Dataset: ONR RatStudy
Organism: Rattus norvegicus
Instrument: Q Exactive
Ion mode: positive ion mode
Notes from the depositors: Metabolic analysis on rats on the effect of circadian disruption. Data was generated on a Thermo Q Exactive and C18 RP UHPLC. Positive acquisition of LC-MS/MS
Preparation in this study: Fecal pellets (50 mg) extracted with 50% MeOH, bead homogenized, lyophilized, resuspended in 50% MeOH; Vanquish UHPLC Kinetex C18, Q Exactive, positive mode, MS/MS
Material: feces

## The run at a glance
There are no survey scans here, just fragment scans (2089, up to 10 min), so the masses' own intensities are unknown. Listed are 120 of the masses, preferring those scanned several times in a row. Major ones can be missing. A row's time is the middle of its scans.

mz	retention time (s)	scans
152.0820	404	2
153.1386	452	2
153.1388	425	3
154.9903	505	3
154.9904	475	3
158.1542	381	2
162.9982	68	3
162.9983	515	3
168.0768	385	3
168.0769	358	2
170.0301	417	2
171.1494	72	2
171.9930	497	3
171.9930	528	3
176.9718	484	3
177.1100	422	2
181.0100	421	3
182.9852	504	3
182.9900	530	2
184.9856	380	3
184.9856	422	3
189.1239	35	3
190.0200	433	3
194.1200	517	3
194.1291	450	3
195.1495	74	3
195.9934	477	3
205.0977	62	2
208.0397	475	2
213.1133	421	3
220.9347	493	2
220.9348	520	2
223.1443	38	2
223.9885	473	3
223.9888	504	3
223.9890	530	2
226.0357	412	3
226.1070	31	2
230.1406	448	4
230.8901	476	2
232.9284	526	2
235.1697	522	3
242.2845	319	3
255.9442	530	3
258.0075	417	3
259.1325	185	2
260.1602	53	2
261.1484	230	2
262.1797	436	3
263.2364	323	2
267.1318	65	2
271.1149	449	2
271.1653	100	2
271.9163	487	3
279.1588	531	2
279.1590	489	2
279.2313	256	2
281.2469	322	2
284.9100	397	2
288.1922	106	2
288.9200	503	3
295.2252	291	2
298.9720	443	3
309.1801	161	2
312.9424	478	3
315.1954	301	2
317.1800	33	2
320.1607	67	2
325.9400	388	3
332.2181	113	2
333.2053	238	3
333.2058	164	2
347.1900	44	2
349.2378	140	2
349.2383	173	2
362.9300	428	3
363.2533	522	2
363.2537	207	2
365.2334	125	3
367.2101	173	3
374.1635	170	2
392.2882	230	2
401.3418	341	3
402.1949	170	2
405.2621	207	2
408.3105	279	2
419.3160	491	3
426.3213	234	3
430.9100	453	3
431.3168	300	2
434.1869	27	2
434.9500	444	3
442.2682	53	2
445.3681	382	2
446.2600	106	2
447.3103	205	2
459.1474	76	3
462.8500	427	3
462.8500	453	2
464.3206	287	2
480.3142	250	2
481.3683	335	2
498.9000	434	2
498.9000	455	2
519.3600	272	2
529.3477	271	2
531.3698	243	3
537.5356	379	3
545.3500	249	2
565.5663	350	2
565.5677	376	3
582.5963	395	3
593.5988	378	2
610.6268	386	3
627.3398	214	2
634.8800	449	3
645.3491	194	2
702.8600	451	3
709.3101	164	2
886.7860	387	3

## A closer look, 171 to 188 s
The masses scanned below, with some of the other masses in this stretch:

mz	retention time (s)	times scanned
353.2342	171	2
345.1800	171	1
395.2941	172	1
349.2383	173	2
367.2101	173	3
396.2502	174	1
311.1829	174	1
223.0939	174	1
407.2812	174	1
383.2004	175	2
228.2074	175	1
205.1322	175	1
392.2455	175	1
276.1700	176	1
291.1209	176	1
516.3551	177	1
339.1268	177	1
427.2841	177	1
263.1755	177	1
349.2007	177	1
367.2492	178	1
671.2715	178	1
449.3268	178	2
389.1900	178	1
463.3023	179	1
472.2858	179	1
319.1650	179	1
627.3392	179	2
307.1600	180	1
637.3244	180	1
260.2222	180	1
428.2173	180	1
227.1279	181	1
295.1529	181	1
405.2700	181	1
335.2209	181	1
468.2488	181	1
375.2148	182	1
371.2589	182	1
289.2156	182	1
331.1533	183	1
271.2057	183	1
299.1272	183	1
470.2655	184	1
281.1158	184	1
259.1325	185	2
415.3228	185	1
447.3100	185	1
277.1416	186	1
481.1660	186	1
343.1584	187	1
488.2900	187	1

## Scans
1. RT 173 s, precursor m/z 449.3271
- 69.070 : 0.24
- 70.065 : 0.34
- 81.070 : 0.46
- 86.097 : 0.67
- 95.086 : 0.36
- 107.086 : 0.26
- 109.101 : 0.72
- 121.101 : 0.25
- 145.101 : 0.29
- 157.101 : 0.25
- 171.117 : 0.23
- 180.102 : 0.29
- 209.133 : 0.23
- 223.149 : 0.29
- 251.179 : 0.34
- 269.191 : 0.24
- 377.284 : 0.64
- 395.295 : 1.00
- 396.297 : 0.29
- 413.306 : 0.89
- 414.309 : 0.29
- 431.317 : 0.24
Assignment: Neutral losses: H2O to 431.317, 2 H2O to 413.306, 3 H2O to 395.295. Fragments with one fitting formula: 171.117 C13H15+, 157.101 C12H13+, 145.101 C11H13+, 121.101 C9H13+, 109.101 C8H13+, 107.086 C8H11+, 95.086 C7H11+, 86.097 C5H12N+, 81.070 C6H9+, 70.065 C4H8N+, 69.070 C5H9+. Often a marker: 86.097 (leucine or isoleucine immonium), 70.065 (proline immonium); isomers are possible.

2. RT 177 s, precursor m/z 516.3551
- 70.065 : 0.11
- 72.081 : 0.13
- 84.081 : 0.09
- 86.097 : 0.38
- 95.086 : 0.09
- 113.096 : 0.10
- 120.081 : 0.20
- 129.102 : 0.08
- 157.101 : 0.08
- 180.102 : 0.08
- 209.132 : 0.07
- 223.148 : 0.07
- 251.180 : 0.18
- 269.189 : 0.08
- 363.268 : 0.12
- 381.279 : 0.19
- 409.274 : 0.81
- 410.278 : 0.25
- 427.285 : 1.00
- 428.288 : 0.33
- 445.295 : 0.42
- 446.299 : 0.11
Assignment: Ion formula probably C27H50NO8+. Class: Steroids and steroid derivatives. This scan alone may not settle the call.
Assigned peaks:
  445.295: C27H41O5+
  427.285: C27H39O4+
  381.279: C26H37O2+
  269.189: C19H25O+
  251.180: C19H23+
  223.148: C17H19+
  209.132: C16H17+
  180.102: C10H14NO2+
  157.101: C12H13+
  113.096: C7H13O+
  95.086: C7H11+

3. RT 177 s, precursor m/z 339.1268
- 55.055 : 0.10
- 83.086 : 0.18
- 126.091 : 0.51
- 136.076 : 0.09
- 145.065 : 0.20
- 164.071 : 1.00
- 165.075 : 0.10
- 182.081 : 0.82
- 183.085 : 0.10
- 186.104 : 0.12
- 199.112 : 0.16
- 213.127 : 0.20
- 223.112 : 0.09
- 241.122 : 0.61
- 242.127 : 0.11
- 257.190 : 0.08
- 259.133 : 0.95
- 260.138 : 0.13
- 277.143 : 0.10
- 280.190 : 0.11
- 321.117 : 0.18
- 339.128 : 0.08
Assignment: Neutral losses: H2O to 321.117. Fragments with one fitting formula: 83.086 C6H11+, 55.055 C4H7+.

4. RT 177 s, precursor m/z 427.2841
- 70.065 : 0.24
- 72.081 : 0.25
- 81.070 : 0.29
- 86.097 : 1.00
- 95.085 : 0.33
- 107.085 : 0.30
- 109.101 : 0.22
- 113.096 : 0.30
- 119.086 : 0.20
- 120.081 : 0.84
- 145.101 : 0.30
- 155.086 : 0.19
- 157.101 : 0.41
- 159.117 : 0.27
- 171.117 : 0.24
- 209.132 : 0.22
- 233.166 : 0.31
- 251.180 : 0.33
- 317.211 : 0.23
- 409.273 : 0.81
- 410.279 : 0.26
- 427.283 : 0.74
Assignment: Neutral losses: H2O to 409.273. Fragments with one fitting formula: 159.117 C12H15+, 157.101 C12H13+, 155.086 C12H11+, 145.101 C11H13+, 120.081 C8H10N+, 119.086 C9H11+, 109.101 C8H13+, 107.085 C8H11+, 95.085 C7H11+, 86.097 C5H12N+, 81.070 C6H9+, 72.081 C4H10N+, 70.065 C4H8N+. Often a marker: 120.081 (phenylalanine immonium), 86.097 (leucine or isoleucine immonium), 70.065 (proline immonium); isomers are possible.

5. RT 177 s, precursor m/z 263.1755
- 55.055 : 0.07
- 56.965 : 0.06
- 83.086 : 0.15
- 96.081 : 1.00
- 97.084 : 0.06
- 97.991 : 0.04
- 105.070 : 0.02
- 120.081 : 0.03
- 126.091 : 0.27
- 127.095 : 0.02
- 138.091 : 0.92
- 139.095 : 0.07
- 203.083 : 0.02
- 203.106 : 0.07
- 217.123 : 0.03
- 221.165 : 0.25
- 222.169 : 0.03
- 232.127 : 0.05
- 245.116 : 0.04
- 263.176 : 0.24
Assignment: Ion formula probably C15H23N2O2+.
Assigned peaks:
  263.176: C15H23N2O2+ precursor
  221.165: C13H21N2O+ (loss of C2H2O)
  203.106: C13H15O2+ (loss of C2H8N2)
  138.091: C8H12NO+ (loss of C7H11NO)
  126.091: C7H12NO+ (loss of C8H11NO)
  96.081: C6H10N+ (loss of C9H13NO2)
  83.086: C6H11+ (loss of C9H12N2O2)
  55.055: C4H7+

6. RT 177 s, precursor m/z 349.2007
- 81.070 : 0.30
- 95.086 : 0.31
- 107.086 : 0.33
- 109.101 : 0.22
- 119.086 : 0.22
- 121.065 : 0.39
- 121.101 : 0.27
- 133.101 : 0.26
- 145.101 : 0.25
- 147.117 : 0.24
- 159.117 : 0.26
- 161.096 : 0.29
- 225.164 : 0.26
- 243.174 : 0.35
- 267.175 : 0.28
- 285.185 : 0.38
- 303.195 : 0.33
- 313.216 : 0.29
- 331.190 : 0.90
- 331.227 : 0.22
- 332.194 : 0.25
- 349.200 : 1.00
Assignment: Ion formula C20H29O5+; adduct and structure open.
Assigned peaks:
  349.200: C20H29O5+ precursor
  331.190: C20H27O4+ (loss of H2O)
  303.195: C19H27O3+ (loss of CH2O2)
  285.185: C19H25O2+ (loss of CH2O2 + H2O)
  267.175: C19H23O+
  243.174: C17H23O+ (loss of C3H6O4)
  225.164: C17H21+ (loss of C3H8O5)
  161.096: C11H13O+ (loss of C9H16O4)
  159.117: C12H15+ (loss of C8H14O5)
  147.117: C11H15+
  145.101: C11H13+
  133.101: C10H13+
  121.101: C9H13+
  121.065: C8H9O+
  119.086: C9H11+
  109.101: C8H13+
  107.086: C8H11+
  95.086: C7H11+
  81.070: C6H9+

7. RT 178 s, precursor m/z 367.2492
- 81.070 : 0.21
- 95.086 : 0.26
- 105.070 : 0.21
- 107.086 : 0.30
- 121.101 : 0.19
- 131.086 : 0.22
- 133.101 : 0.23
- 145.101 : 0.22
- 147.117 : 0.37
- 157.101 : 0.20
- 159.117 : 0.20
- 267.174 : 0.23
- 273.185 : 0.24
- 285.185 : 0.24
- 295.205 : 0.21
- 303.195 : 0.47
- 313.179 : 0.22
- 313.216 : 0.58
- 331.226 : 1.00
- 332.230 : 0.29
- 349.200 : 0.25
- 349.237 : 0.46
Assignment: C21H35O5+; most likely C21H34O5 as [M+H]+. No structure assigned. Class: Steroids and steroid derivatives.
Assigned peaks:
  349.237: C21H33O4+ (loss of H2O)
  331.226: C21H31O3+ (loss of 2 H2O)
  313.216: C21H29O2+ (loss of 3 H2O)
  303.195: C19H27O3+
  295.205: C21H27O+
  285.185: C19H25O2+
  273.185: C18H25O2+
  267.174: C19H23O+
  159.117: C12H15+
  157.101: C12H13+
  147.117: C11H15+
  145.101: C11H13+
  133.101: C10H13+
  131.086: C10H11+
  121.101: C9H13+
  107.086: C8H11+
  105.070: C8H9+
  95.086: C7H11+
  81.070: C6H9+
Candidates for C21H34O5 [M+H]+, with the chance of each:
  Cortolone, CC12CCC(O)CC1CCC1C2C(=O)CC2(C)C1CCC2(O)C(O)CO 0.36
  CC12CC(=O)C3C(CCC4C(O)C(O)CCC43C)C1CCC2C(O)CO (in silico) 0.03
  none of these 0.61

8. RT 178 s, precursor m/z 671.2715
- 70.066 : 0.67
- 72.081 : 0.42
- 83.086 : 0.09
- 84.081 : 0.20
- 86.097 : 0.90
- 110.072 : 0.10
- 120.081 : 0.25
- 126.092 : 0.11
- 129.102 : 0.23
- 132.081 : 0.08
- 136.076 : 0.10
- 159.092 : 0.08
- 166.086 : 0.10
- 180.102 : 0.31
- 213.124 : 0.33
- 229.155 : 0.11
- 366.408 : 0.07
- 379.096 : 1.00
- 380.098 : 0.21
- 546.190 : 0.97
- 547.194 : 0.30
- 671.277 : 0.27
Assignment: Fragments with one fitting formula: 159.092 C10H11N2+, 132.081 C9H10N+, 120.081 C8H10N+, 86.097 C5H12N+, 84.081 C5H10N+, 83.086 C6H11+, 72.081 C4H10N+, 70.066 C4H8N+. Often a marker: 120.081 (phenylalanine immonium), 86.097 (leucine or isoleucine immonium), 84.081 (lysine or pipecolate immonium); isomers are possible.

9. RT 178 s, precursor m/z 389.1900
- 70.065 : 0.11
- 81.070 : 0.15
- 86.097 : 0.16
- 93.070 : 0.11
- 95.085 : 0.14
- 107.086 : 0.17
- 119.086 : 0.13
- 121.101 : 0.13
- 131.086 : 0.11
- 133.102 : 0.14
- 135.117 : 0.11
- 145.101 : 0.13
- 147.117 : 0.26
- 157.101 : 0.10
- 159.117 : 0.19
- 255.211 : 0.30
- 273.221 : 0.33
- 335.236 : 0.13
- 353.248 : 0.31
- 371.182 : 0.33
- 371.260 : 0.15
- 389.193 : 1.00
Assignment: Fragments with one fitting formula: 159.117 C12H15+, 157.101 C12H13+, 147.117 C11H15+, 145.101 C11H13+, 135.117 C10H15+, 133.102 C10H13+, 131.086 C10H11+, 121.101 C9H13+, 119.086 C9H11+, 107.086 C8H11+, 95.085 C7H11+, 93.070 C7H9+, 86.097 C5H12N+, 81.070 C6H9+, 70.065 C4H8N+. Often a marker: 86.097 (leucine or isoleucine immonium), 70.065 (proline immonium); isomers are possible.

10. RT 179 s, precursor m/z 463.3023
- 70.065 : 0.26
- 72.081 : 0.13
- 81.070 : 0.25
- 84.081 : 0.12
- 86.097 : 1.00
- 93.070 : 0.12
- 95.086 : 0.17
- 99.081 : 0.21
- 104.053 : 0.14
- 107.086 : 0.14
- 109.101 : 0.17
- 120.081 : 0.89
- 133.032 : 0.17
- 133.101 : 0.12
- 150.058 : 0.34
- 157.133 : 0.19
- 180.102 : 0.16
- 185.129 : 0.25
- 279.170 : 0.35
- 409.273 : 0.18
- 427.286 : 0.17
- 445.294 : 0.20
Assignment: Neutral losses: H2O to 445.294, 3 H2O to 409.273. Fragments with one fitting formula: 133.101 C10H13+, 120.081 C8H10N+, 109.101 C8H13+, 107.086 C8H11+, 95.086 C7H11+, 93.070 C7H9+, 86.097 C5H12N+, 84.081 C5H10N+, 81.070 C6H9+, 72.081 C4H10N+, 70.065 C4H8N+. Often a marker: 120.081 (phenylalanine immonium), 86.097 (leucine or isoleucine immonium), 70.065 (proline immonium); isomers are possible.

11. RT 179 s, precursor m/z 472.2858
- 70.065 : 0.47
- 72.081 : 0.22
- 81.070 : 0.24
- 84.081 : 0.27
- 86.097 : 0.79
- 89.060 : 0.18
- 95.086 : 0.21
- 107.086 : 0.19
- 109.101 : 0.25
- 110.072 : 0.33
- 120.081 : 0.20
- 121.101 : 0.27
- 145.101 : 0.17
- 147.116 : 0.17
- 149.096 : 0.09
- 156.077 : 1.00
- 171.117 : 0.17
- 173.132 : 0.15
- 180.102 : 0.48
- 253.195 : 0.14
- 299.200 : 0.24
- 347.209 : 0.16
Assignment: Fragments with one fitting formula: 173.132 C13H17+, 171.117 C13H15+, 145.101 C11H13+, 121.101 C9H13+, 120.081 C8H10N+, 109.101 C8H13+, 107.086 C8H11+, 95.086 C7H11+, 89.060 C4H9O2+, 86.097 C5H12N+, 84.081 C5H10N+, 81.070 C6H9+, 72.081 C4H10N+, 70.065 C4H8N+. Often a marker: 120.081 (phenylalanine immonium), 89.060 (polyethylene glycol unit), 86.097 (leucine or isoleucine immonium); isomers are possible. Formula candidates: C31H38NO3+ 0.35.

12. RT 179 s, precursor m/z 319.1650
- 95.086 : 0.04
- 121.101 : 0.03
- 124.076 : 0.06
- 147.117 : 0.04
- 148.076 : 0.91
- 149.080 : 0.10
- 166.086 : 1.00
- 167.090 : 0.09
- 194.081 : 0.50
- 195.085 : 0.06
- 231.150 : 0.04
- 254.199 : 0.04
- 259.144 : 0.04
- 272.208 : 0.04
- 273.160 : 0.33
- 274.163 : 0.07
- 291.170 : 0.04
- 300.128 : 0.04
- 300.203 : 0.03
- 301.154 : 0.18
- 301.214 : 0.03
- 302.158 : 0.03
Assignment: C17H23N2O4+; most likely C17H22N2O4 as [M+H]+. No structure assigned.
Assigned peaks:
  301.154: C17H21N2O3+ (loss of H2O)
  291.170: C16H23N2O3+ (loss of CO)
  273.160: C16H21N2O2+ (loss of CH2O2)
  231.150: C14H19N2O+ (loss of C3H4O3)
  194.081: C10H12NO3+ (loss of C7H11NO)
  166.086: C9H12NO2+ (loss of C8H11NO2)
  148.076: C9H10NO+ (loss of C8H13NO3)
  124.076: C7H10NO+ (loss of C10H13NO3)

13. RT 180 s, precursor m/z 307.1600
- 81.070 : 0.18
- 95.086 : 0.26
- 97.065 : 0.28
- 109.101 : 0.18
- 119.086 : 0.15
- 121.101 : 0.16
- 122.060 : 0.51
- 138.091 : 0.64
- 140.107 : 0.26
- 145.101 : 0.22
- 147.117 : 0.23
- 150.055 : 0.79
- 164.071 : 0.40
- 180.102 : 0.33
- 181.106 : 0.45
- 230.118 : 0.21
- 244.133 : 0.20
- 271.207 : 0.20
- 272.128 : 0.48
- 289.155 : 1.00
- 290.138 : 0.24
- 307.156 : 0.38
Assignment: Fragments with one fitting formula: 95.086 C7H11+, 81.070 C6H9+.

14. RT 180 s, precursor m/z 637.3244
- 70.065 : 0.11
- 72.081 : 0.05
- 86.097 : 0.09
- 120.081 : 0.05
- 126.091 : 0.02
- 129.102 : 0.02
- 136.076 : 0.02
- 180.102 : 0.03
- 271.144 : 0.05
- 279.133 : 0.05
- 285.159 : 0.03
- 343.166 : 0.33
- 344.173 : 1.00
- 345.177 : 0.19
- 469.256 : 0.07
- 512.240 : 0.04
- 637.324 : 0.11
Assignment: C34H45N4O8+; most likely C17H22N2O4 as [2M+H]+. No structure assigned. Another ion of the same compound would help confirm this.
Assigned peaks:
  637.324: C34H45N4O8+ precursor
  343.166: C19H23N2O4+
  279.133: C14H19N2O4+
  271.144: C16H19N2O2+
  120.081: C8H10N+
  86.097: C5H12N+
  72.081: C4H10N+
  70.065: C4H8N+

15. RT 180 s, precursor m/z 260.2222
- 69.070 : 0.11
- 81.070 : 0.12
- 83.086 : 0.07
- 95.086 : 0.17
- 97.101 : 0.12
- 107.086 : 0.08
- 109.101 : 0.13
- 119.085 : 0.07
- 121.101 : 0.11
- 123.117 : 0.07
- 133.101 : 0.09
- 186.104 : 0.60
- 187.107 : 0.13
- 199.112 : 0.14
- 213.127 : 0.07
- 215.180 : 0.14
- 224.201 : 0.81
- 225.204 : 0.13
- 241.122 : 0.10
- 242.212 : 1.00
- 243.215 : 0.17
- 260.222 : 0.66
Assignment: C14H30NO3+; most likely C14H29NO3 as [M+H]+. No structure assigned. Class: Fatty Acyls.
Assigned peaks:
  260.222: C14H30NO3+ precursor
  242.212: C14H28NO2+ (loss of H2O)
  224.201: C14H26NO+ (loss of 2 H2O)
  133.101: C10H13+
  123.117: C9H15+
  121.101: C9H13+
  119.085: C9H11+
  109.101: C8H13+
  107.086: C8H11+
  97.101: C7H13+ (loss of C7H17NO3)
  95.086: C7H11+
  83.086: C6H11+ (loss of C8H19NO3)
  81.070: C6H9+
  69.070: C5H9+ (loss of C9H21NO3)

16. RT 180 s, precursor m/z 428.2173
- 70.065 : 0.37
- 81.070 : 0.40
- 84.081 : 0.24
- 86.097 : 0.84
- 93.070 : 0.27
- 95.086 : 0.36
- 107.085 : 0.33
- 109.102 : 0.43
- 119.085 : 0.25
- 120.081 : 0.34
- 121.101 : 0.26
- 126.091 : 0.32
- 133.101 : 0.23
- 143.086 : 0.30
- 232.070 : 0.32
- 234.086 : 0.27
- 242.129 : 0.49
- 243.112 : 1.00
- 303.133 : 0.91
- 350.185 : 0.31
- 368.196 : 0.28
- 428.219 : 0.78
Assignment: Ion formula probably C23H30N3O5+. Another ion of the same compound would help confirm this.
Assigned peaks:
  428.219: C23H30N3O5+ precursor
  368.196: C21H26N3O3+ (loss of C2H4O2)
  350.185: C21H24N3O2+ (loss of C2H6O3)
  303.133: C16H19N2O4+ (loss of C7H11NO)
  243.112: C14H15N2O2+ (loss of C9H15NO3)
  242.129: C14H16N3O+ (loss of C9H14O4)
  234.086: C11H12N3O3+ (loss of C12H18O2)
  232.070: C11H10N3O3+ (loss of C12H20O2)
  143.086: C11H11+
  133.101: C10H13+
  126.091: C7H12NO+
  121.101: C9H13+
  120.081: C8H10N+
  119.085: C9H11+
  109.102: C8H13+
  107.085: C8H11+
  95.086: C7H11+
  93.070: C7H9+
  86.097: C5H12N+
  84.081: C5H10N+
  81.070: C6H9+
  70.065: C4H8N+

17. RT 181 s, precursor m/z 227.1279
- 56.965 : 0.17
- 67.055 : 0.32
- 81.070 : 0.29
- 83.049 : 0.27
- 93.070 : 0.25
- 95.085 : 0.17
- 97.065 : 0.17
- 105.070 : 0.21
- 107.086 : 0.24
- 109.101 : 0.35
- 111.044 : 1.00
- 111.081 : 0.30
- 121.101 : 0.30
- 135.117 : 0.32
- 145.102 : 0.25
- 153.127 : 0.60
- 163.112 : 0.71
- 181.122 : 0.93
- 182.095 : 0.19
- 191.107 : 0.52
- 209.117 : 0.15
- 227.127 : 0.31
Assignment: C12H19O4+; most likely C12H18O4 as [M+H]+. No structure assigned.
Assigned peaks:
  227.127: C12H19O4+ precursor
  209.117: C12H17O3+ (loss of H2O)
  191.107: C12H15O2+ (loss of 2 H2O)
  182.095: C10H14O3+•
  181.122: C11H17O2+ (loss of CH2O2)
  163.112: C11H15O+ (loss of CH2O2 + H2O)
  153.127: C10H17O+ (loss of C2H2O3)
  145.102: C11H13+
  135.117: C10H15+ (loss of C2H4O4)
  121.101: C9H13+ (loss of C3H6O4)
  111.081: C7H11O+ (loss of C5H8O3)
  111.044: C6H7O2+ (loss of C6H12O2)
  109.101: C8H13+ (loss of C4H6O4)
  107.086: C8H11+ (loss of C4H8O4)
  105.070: C8H9+ (loss of C4H10O4)
  97.065: C6H9O+ (loss of C6H10O3)
  95.085: C7H11+ (loss of C5H8O4)
  93.070: C7H9+ (loss of C5H10O4)
  83.049: C5H7O+ (loss of C7H12O3)
  81.070: C6H9+ (loss of C6H10O4)
  67.055: C5H7+ (loss of C7H12O4)

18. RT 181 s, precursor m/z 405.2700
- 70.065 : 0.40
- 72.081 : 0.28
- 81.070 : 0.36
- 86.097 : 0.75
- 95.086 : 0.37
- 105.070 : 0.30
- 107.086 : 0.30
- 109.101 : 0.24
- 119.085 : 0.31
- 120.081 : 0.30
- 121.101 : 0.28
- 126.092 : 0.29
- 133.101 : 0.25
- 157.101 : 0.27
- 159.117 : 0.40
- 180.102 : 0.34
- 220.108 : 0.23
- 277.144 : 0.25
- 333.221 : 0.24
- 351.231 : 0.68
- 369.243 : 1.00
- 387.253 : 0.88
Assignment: Fragments with one fitting formula: 159.117 C12H15+, 157.101 C12H13+, 133.101 C10H13+, 121.101 C9H13+, 120.081 C8H10N+, 119.085 C9H11+, 109.101 C8H13+, 107.086 C8H11+, 105.070 C8H9+, 95.086 C7H11+, 86.097 C5H12N+, 81.070 C6H9+, 72.081 C4H10N+, 70.065 C4H8N+. Often a marker: 120.081 (phenylalanine immonium), 86.097 (leucine or isoleucine immonium), 70.065 (proline immonium); isomers are possible.

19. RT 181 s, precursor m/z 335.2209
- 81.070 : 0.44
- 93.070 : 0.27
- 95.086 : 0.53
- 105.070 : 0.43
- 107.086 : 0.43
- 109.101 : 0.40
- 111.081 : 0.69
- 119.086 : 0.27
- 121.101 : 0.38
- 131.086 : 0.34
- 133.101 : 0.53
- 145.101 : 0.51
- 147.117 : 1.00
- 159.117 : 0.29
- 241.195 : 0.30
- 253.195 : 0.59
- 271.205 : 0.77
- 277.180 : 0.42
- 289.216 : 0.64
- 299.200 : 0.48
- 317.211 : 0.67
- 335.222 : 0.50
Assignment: Ion formula C20H31O4+; adduct and structure open.
Assigned peaks:
  335.222: C20H31O4+ precursor
  317.211: C20H29O3+ (loss of H2O)
  299.200: C20H27O2+ (loss of 2 H2O)
  289.216: C19H29O2+ (loss of CH2O2)
  277.180: C17H25O3+ (loss of C3H6O)
  271.205: C19H27O+ (loss of CH2O2 + H2O)
  253.195: C19H25+
  241.195: C18H25+ (loss of C2H6O4)
  159.117: C12H15+ (loss of C8H16O4)
  147.117: C11H15+ (loss of C9H16O4)
  145.101: C11H13+ (loss of C9H18O4)
  133.101: C10H13+
  131.086: C10H11+
  121.101: C9H13+
  119.086: C9H11+
  111.081: C7H11O+
  109.101: C8H13+
  107.086: C8H11+
  105.070: C8H9+
  95.086: C7H11+
  93.070: C7H9+
  81.070: C6H9+

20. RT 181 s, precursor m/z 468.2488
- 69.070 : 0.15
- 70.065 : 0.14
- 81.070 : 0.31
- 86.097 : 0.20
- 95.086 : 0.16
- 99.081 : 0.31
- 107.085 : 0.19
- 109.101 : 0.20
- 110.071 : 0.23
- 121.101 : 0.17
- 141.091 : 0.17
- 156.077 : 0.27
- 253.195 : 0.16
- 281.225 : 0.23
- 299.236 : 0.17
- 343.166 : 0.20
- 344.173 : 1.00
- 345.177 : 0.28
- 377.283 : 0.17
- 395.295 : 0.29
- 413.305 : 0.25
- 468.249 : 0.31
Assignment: Fragments with one fitting formula: 121.101 C9H13+, 109.101 C8H13+, 107.085 C8H11+, 95.086 C7H11+, 86.097 C5H12N+, 81.070 C6H9+, 70.065 C4H8N+, 69.070 C5H9+. Often a marker: 86.097 (leucine or isoleucine immonium); isomers are possible. Formula candidates: C26H34N3O5+ 0.14.

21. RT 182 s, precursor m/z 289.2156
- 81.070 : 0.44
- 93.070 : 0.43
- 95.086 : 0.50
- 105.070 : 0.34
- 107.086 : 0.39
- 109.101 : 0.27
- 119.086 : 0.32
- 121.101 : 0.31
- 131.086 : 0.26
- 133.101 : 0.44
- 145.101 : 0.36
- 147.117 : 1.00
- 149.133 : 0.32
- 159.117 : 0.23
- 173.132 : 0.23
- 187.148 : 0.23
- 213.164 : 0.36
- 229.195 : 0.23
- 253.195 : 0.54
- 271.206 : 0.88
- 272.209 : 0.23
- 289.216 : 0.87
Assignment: Ion formula C19H29O2+; adduct and structure open.
Assigned peaks:
  289.216: C19H29O2+ precursor
  271.206: C19H27O+ (loss of H2O)
  253.195: C19H25+ (loss of 2 H2O)
  229.195: C17H25+ (loss of C2H4O2)
  213.164: C16H21+ (loss of C3H8O2)
  187.148: C14H19+ (loss of C5H10O2)
  173.132: C13H17+ (loss of C6H12O2)
  159.117: C12H15+ (loss of C7H14O2)
  149.133: C11H17+ (loss of C8H12O2)
  147.117: C11H15+ (loss of C8H14O2)
  145.101: C11H13+ (loss of C8H16O2)
  133.101: C10H13+ (loss of C9H16O2)
  131.086: C10H11+ (loss of C9H18O2)
  121.101: C9H13+ (loss of C10H16O2)
  119.086: C9H11+ (loss of C10H18O2)
  109.101: C8H13+ (loss of C11H16O2)
  107.086: C8H11+ (loss of C11H18O2)
  105.070: C8H9+ (loss of C11H20O2)
  95.086: C7H11+ (loss of C12H18O2)
  93.070: C7H9+ (loss of C12H20O2)
  81.070: C6H9+

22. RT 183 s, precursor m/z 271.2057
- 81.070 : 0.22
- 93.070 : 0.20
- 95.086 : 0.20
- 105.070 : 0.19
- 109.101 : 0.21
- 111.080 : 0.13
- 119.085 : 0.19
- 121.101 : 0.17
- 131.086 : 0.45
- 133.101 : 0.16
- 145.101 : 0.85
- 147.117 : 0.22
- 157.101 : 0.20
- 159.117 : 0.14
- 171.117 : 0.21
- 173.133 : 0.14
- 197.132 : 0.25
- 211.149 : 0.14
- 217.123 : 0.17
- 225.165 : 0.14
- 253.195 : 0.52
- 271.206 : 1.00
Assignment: Ion formula C19H27O+; adduct and structure open.
Assigned peaks:
  271.206: C19H27O+ precursor
  253.195: C19H25+ (loss of H2O)
  225.165: C17H21+ (loss of C2H6O)
  211.149: C16H19+ (loss of C3H8O)
  197.132: C15H17+ (loss of C4H10O)
  173.133: C13H17+ (loss of C6H10O)
  171.117: C13H15+ (loss of C6H12O)
  159.117: C12H15+ (loss of C7H12O)
  157.101: C12H13+ (loss of C7H14O)
  147.117: C11H15+ (loss of C8H12O)
  145.101: C11H13+ (loss of C8H14O)
  133.101: C10H13+ (loss of C9H14O)
  131.086: C10H11+ (loss of C9H16O)
  121.101: C9H13+ (loss of C10H14O)
  119.085: C9H11+ (loss of C10H16O)
  111.080: C7H11O+ (loss of C12H16)
  109.101: C8H13+ (loss of C11H14O)
  105.070: C8H9+ (loss of C11H18O)
  95.086: C7H11+ (loss of C12H16O)
  93.070: C7H9+ (loss of C12H18O)
  81.070: C6H9+ (loss of C13H18O)

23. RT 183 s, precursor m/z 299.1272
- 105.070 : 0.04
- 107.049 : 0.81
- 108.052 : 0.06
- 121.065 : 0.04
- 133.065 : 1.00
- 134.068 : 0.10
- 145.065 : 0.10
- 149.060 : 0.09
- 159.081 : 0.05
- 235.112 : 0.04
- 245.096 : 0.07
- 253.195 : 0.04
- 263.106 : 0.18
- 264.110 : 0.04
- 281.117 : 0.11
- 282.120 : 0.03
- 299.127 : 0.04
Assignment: Putatively Enterolactone (C18H18O4, [M+H]+): O=C1OCC(Cc2cccc(O)c2)C1Cc1cccc(O)c1. Compound class: Lignans, neolignans and related compounds / Furanoid lignans.
Assigned peaks:
  299.127: C18H19O4+ precursor
  281.117: C18H17O3+ (loss of H2O)
  263.106: C18H15O2+ (loss of 2 H2O)
  245.096: C18H13O+ (loss of 3 H2O)
  235.112: C17H15O+ (loss of CH2O2 + H2O)
  159.081: C11H11O+ (loss of C7H8O3)
  149.060: C9H9O2+ (loss of C9H10O2)
  145.065: C10H9O+ (loss of C8H10O3)
  133.065: C9H9O+ (loss of C9H10O3)
  121.065: C8H9O+ (loss of C10H10O3)
  107.049: C7H7O+ (piece *Cc1cccc(O)c1)
  105.070: C8H9+ (loss of C10H10O4)

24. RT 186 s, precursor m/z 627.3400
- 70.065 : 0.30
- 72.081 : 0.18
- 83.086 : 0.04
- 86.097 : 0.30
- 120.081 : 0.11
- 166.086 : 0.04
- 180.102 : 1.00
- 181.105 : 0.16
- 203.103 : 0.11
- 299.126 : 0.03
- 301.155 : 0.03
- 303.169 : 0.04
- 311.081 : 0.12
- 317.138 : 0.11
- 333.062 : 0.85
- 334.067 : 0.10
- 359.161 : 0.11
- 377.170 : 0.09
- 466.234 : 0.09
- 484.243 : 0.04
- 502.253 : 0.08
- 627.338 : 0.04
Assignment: Ion formula probably C33H47N4O8+. Class: Tetrapyrroles and derivatives.
Assigned peaks:
  627.338: C33H47N4O8+ precursor
  502.253: C26H36N3O7+ (loss of C7H11NO)
  466.234: C26H32N3O5+ (loss of C7H15NO3)
  377.170: C19H25N2O6+
  359.161: C19H23N2O5+
  311.081: C20H11N2O2+
  203.103: C8H15N2O4+
  180.102: C10H14NO2+
  120.081: C8H10N+
  86.097: C5H12N+
  72.081: C4H10N+
  70.065: C4H8N+

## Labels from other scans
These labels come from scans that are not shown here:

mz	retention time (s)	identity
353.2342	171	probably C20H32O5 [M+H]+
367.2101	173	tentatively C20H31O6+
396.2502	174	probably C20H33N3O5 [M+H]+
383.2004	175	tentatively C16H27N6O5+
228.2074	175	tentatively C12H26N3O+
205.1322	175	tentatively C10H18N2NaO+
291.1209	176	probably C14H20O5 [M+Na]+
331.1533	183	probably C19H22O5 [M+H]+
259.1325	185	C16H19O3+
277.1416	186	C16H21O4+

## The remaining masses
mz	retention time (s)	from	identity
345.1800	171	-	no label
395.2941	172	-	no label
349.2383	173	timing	probably [M+H-H2O]+ of the molecule that gives 367.2492 (C21H34O5)
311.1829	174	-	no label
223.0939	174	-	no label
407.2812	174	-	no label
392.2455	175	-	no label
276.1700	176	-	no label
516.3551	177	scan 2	tentatively C27H50NO8+
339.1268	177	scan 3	no label
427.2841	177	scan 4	no label
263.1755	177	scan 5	tentatively C15H23N2O2+
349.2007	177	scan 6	C20H29O5+
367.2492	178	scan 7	probably C21H34O5 [M+H]+
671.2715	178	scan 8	no label
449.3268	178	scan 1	no label
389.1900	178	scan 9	no label
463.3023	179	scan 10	no label
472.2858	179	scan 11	no label
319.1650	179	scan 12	probably C17H22N2O4 [M+H]+
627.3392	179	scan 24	tentatively C33H47N4O8+
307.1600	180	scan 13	no label
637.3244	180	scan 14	probably C17H22N2O4 [2M+H]+
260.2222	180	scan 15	probably C14H29NO3 [M+H]+
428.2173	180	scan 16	tentatively C23H30N3O5+
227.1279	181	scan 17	probably C12H18O4 [M+H]+
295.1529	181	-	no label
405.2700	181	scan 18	no label
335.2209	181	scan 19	C20H31O4+
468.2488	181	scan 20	no label
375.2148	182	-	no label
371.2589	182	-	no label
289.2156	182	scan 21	C19H29O2+
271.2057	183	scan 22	C19H27O+
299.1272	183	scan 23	putatively Enterolactone, C18H18O4 [M+H]+
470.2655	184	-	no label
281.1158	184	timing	probably [M+H-H2O]+ of the molecule that gives 299.1272 (putatively Enterolactone)
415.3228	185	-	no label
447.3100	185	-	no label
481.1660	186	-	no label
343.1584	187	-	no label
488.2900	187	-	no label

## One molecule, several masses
- At 178 s, 2 masses probably come from one molecule, C21H34O5: 367.2492 [M+H]+ and 349.2383 [M+H-H2O]+.
- At 183 s, 2 masses probably come from one molecule, putatively Enterolactone (C18H18O4): 299.1272 [M+H]+ and 281.1158 [M+H-H2O]+.